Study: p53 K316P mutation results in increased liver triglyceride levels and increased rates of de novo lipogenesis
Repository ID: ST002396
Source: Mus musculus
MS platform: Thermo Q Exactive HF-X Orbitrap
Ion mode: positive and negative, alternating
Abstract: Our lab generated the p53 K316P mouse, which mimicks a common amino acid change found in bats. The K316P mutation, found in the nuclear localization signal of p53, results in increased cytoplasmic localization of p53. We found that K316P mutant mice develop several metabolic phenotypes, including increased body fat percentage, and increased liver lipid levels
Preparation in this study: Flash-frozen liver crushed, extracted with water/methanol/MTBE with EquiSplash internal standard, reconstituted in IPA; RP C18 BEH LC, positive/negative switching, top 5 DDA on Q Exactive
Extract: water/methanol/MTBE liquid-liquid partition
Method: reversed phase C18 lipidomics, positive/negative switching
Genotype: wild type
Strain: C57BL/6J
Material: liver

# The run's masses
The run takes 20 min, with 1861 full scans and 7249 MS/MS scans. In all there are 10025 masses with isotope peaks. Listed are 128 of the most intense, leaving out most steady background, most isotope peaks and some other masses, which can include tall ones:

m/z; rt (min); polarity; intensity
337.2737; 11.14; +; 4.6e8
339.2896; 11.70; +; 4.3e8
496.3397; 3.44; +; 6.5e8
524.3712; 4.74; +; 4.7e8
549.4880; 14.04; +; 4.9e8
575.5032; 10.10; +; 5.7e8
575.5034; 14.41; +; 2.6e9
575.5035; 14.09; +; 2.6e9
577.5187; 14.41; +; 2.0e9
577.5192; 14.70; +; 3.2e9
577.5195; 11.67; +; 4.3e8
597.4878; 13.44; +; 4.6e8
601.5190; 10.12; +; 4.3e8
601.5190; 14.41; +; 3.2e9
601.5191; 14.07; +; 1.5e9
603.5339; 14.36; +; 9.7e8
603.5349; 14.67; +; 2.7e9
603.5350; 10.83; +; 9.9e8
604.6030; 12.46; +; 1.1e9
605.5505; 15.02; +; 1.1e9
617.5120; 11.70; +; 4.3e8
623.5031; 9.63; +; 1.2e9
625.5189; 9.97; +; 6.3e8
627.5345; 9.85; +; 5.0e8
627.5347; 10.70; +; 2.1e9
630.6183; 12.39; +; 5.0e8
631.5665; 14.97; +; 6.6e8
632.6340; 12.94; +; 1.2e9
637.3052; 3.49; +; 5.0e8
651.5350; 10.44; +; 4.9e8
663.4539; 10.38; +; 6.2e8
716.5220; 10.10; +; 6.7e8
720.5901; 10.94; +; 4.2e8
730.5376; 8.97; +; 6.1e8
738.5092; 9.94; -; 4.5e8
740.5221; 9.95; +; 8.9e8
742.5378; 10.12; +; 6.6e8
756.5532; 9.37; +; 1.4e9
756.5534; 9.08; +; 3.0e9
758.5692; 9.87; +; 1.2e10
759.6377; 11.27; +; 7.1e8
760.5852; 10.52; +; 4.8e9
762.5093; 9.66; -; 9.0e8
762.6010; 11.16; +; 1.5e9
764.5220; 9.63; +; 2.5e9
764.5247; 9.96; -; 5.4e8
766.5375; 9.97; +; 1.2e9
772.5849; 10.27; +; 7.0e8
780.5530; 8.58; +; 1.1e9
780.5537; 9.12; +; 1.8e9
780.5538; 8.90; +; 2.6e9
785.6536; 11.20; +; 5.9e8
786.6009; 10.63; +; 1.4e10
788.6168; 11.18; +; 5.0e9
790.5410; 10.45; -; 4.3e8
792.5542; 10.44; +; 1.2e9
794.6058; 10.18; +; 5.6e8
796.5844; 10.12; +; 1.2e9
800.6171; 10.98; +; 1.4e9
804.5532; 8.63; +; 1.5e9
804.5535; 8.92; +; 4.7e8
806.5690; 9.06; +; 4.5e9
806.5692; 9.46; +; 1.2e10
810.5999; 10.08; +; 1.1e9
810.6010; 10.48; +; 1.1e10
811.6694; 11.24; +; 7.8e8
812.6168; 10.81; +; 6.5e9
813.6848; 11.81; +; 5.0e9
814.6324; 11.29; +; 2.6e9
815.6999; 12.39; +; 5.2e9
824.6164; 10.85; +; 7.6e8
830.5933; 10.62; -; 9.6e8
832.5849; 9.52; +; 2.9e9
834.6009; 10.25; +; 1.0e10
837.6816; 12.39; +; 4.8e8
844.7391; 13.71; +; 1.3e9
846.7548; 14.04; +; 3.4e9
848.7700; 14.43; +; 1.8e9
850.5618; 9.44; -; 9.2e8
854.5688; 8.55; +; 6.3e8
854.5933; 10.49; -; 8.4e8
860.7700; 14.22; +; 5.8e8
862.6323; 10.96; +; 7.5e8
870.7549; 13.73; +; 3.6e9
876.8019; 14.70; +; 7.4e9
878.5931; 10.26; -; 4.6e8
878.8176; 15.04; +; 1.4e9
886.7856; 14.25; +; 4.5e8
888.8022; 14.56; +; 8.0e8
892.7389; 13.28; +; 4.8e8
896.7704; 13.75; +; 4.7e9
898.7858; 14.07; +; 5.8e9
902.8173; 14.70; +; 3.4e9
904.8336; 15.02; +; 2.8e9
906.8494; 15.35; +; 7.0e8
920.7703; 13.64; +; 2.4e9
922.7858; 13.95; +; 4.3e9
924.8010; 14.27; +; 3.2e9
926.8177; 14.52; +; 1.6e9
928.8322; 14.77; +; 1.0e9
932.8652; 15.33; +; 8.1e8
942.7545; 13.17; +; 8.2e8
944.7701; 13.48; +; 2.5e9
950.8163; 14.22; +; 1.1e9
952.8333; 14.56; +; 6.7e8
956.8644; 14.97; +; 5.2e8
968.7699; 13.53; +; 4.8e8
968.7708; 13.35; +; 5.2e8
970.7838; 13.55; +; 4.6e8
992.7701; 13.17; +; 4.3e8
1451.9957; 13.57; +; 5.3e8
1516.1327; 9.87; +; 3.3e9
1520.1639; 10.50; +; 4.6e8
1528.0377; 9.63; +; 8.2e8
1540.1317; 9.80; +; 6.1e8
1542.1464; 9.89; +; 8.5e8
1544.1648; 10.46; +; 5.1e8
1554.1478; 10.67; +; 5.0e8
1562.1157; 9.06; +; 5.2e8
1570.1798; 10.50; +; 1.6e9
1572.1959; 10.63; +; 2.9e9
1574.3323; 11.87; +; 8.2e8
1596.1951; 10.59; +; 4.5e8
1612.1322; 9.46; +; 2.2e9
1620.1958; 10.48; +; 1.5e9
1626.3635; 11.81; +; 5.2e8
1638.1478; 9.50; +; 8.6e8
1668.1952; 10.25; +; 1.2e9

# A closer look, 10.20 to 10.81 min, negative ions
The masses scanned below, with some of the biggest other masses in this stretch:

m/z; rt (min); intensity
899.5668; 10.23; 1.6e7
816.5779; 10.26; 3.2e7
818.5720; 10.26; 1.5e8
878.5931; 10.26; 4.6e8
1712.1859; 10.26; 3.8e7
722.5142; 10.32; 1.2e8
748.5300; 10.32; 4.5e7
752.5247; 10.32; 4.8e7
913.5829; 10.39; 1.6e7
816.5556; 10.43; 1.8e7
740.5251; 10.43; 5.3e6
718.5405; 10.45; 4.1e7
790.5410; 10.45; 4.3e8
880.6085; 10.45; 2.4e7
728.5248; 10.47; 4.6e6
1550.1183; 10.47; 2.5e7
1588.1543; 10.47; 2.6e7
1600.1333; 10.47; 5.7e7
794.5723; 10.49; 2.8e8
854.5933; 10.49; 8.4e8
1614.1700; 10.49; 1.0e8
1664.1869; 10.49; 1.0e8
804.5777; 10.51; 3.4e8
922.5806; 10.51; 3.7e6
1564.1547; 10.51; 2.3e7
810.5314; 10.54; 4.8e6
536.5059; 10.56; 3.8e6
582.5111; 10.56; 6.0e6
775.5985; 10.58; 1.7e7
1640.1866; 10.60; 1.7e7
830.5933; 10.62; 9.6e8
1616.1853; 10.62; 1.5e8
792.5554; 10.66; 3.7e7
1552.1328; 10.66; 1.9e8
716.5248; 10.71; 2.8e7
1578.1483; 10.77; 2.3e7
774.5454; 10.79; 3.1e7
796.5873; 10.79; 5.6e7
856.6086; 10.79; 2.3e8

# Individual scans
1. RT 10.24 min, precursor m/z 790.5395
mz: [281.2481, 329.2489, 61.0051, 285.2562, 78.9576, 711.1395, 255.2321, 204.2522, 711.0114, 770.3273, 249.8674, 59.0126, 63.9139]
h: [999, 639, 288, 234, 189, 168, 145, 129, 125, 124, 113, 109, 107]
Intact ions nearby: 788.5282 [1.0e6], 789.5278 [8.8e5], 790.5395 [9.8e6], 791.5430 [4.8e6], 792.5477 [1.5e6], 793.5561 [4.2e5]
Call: Ion formula C45H77NO8P-; adduct and structure open. This scan alone may not settle the call.

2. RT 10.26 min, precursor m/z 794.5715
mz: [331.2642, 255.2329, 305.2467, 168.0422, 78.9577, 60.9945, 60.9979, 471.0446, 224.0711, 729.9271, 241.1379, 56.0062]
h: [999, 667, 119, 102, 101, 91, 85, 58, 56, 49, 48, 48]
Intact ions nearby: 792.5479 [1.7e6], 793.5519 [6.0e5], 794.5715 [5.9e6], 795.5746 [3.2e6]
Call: C45H81NO8P-; most likely C45H82NO8P as [M-H]-. No structure assigned. Class: Glycerophospholipids.
Chance of each structure for C45H82NO8P [M-H]-: PE-NMe2(16:0/22:4(7Z,10Z,13Z,16Z)), CCCCCC=CCC=CCC=CCC=CCCCCCC(=O)OC(COC(=O)CCCCCCCCCCCCCCC)COP(=O)(O)OCCN(C)C: 17%; PE-NMe2(22:4(7Z,10Z,13Z,16Z)/16:0), CCCCCC=CCC=CCC=CCC=CCCCCCC(=O)OCC(COP(=O)(O)OCCN(C)C)OC(=O)CCCCCCCCCCCCCCC: 11%; PE-NMe2(20:3(8Z,11Z,14Z)/18:1(9Z)), CCCCCC=CCC=CCC=CCCCCCCC(=O)OCC(COP(=O)(O)OCCN(C)C)OC(=O)CCCCCCCC=CCCCCCCCC: 5%; none of these: 67%
Annotated peaks: 331.2642 C22H35O2-; 255.2329 C16H31O2-

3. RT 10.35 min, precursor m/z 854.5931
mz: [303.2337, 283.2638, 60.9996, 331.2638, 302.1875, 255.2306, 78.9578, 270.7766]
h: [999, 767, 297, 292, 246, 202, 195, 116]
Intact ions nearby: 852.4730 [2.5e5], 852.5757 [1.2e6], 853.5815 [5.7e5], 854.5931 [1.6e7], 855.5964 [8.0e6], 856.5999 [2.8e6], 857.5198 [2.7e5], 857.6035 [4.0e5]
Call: Likely the lipid PC 38:4 (C46H84NO8P, [M+HCOO]-).

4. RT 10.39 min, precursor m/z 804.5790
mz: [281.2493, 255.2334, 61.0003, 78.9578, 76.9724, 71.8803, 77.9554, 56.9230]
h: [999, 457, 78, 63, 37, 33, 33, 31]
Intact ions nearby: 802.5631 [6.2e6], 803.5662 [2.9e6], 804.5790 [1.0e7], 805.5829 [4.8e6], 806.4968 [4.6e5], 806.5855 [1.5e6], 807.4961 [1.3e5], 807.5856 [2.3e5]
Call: Likely the lipid PC 34:1 (C42H82NO8P, [M+HCOO]-).
Annotated peaks: 281.2493 C18H33O2-; 255.2334 C16H31O2-

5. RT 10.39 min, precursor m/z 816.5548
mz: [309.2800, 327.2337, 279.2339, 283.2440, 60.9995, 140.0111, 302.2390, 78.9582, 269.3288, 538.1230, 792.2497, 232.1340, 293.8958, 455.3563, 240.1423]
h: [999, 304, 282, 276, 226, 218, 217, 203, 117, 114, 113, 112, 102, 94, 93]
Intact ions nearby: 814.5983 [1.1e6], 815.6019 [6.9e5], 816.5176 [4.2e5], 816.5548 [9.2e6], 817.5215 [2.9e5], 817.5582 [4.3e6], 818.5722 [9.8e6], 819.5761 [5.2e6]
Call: The fragments point to phosphatidylethanolamine: PE 20:1_22:6, C47H80NO8P, [M-H]-.
Annotated peaks: 455.3563 C30H47O3-; 327.2337 C22H31O2-; 309.2800 C20H37O2-; 283.2440 C21H31-; 279.2339 C18H31O2-; 232.1340 C14H18NO2-; 140.0111 C6H4O4-•

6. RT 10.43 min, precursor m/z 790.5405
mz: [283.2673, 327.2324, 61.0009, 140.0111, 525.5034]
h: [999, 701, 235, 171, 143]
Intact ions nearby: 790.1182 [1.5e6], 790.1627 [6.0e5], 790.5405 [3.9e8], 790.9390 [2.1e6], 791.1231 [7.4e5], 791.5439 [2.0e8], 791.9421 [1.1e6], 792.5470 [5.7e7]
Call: Lipid: PE 18:0_22:6 (C45H78NO8P, [M-H]-). Double-bond positions are not determined.
Annotated peaks: 327.2324 C15H36O5P-; 140.0111 C6H4O4-•

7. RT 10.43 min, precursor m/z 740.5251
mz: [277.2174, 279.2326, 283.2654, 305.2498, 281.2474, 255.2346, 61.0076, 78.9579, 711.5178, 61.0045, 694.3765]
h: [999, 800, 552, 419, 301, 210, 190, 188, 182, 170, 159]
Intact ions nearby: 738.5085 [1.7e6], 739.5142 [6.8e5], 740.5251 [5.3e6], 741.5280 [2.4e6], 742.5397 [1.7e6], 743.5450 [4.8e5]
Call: C41H75NO8P-; most likely C41H76NO8P as [M-H]-. No structure assigned.
Annotated peaks: 305.2498 C20H33O2-; 283.2654 C18H35O2-; 277.2174 C18H29O2-; 255.2346 C16H31O2-

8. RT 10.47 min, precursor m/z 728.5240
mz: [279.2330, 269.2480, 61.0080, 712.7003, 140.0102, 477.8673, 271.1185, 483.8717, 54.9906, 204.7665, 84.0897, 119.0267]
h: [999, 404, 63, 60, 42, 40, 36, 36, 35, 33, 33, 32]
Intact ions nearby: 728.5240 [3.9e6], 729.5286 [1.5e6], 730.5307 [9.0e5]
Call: Ion formula probably C40H75NO8P-. This spectrum alone may not be enough to confirm it.
Annotated peaks: 279.2330 C18H31O2-

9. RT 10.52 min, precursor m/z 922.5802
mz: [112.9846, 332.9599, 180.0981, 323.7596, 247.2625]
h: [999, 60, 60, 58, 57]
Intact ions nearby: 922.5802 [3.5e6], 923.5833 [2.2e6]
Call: Appears at about the same time as scan 3, and the two masses fit one molecule, C46H84NO8P, as [M+HCOO]- there and [M+HCOO+HCOONa]- here. So this ion is probably C48H86NNaO12P-.

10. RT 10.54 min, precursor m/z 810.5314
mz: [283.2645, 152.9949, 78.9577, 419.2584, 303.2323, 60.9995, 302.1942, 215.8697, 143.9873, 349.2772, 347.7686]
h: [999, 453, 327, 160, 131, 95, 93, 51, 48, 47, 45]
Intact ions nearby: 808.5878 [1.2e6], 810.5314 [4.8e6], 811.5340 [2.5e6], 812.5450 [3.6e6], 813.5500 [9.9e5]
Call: Ion formula C44H77NO10P-; adduct and structure open.
Annotated peaks: 419.2584 C21H40O6P-; 349.2772 C22H37O3-; 283.2645 C18H35O2-

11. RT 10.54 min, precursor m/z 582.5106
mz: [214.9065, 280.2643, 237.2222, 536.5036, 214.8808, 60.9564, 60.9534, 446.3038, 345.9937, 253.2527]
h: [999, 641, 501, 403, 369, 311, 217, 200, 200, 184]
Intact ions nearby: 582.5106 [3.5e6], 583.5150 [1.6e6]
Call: Ion formula C35H68NO5-; adduct and structure open. This ion alone may not settle the call. Much of the strong signal is not assigned to this ion.

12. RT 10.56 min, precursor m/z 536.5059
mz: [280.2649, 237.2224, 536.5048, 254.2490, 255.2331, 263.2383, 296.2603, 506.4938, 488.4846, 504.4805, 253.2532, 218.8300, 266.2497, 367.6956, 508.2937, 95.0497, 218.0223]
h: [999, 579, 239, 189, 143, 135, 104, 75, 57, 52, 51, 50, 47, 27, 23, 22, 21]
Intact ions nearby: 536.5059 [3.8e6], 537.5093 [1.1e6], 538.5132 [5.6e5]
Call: [M-H]- of Cer 34:1;O2, C34H67NO3; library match, given at the level the spectrum supports.
Annotated peaks: 536.5048 C34H66NO3- precursor; 506.4938 C33H64NO2- loss of CH2O; 504.4805 C33H62NO2- loss of CH4O; 488.4846 C33H62NO- loss of CH4O2; 296.2603 C18H34NO2-; 280.2649 C18H34NO-; 263.2383 C18H31O-; 255.2331 C16H31O2-; 254.2490 C16H32NO-; 237.2224 C16H29O-

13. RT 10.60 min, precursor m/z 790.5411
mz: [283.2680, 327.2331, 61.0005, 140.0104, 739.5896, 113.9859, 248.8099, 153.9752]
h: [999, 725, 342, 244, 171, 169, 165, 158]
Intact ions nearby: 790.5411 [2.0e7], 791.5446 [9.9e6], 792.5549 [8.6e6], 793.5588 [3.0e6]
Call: Ion formula C45H77NO8P-; adduct and structure open. Much of the strong signal is not assigned to this ion.

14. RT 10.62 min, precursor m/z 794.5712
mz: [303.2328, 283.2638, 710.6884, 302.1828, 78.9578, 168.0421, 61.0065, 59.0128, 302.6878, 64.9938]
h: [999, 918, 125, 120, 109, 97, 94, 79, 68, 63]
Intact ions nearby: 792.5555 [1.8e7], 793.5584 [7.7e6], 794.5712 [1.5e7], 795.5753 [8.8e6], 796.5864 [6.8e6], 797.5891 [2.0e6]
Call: Ion formula probably C45H81NO8P-. This ion alone may not settle the call.

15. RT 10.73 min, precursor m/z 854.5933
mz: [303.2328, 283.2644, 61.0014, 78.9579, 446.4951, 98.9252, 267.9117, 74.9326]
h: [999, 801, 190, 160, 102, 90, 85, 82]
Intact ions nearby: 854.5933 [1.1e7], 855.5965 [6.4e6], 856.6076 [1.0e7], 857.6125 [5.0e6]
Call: C47H85NO10P-; most likely C46H84NO8P as [M+HCOO]-. No structure assigned. This scan alone may not settle the call.
Annotated peaks: 303.2328 C20H31O2-; 283.2644 C18H35O2-

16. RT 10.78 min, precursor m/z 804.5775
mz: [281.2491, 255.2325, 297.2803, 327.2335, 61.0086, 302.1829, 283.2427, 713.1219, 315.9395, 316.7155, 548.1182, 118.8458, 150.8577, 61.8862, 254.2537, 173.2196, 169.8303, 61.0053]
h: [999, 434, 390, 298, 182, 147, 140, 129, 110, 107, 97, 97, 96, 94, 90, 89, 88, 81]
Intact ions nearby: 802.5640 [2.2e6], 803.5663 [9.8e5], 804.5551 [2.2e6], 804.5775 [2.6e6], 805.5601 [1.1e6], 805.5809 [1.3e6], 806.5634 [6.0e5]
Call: [M+HCOO]- of PC 34:1, C42H82NO8P.
Annotated peaks: 327.2335 C22H31O2-; 297.2803 C19H37O2-; 281.2491 C18H33O2-

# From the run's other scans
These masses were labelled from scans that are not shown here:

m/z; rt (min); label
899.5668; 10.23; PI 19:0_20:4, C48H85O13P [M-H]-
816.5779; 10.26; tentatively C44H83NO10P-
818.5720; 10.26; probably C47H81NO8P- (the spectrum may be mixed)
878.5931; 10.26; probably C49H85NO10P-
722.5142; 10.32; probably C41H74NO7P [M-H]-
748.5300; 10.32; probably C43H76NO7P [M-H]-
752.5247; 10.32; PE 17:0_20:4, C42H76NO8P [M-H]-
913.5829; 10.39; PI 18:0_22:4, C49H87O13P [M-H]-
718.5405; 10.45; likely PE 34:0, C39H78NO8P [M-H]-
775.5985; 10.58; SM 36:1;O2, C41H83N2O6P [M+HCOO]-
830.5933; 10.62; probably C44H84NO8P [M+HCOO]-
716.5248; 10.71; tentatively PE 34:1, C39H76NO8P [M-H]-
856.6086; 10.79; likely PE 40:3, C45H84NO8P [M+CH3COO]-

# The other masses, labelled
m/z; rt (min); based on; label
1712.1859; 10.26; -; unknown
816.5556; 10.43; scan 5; PE 20:1_22:6, C47H80NO8P [M-H]-
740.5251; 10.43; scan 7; probably C41H76NO8P [M-H]-
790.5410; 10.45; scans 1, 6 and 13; PE 18:0_22:6, C45H78NO8P [M-H]-
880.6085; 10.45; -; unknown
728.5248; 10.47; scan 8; tentatively C40H75NO8P-
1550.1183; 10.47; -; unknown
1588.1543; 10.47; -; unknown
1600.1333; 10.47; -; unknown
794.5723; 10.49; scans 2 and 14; probably C45H82NO8P [M-H]-
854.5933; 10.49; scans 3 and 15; likely PC 38:4, C46H84NO8P [M+HCOO]-
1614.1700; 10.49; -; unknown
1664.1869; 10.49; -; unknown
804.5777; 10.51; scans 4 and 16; likely PC 34:1, C42H82NO8P [M+HCOO]-
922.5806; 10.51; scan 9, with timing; probably [M+HCOO+HCOONa]- of the molecule that gives 854.5933 (likely PC 38:4)
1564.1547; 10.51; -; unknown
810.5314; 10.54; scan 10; C44H77NO10P-
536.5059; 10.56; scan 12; putatively Cer 34:1;O2, C34H67NO3 [M-H]-
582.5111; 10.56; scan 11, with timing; probably [M+HCOO]- of the molecule that gives 536.5059 (putatively Cer 34:1;O2)
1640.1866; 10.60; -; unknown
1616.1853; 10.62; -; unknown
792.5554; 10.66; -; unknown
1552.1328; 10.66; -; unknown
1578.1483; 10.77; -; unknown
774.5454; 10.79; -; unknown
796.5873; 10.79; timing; probably [M-H]- of the molecule that gives 856.6086 (likely PE 40:3)

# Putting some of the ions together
- At 10.49 min, 2 masses probably come from one molecule, likely PC 38:4 (C46H84NO8P): 854.5933 [M+HCOO]- and 922.5806 [M+HCOO+HCOONa]-.
- At 10.56 min, 2 masses probably come from one molecule, putatively Cer 34:1;O2 (C34H67NO3): 536.5059 [M-H]- and 582.5111 [M+HCOO]-.
- At 10.79 min, 2 masses probably come from one molecule, likely PE 40:3 (C45H84NO8P): 856.6086 [M+CH3COO]- and 796.5873 [M-H]-.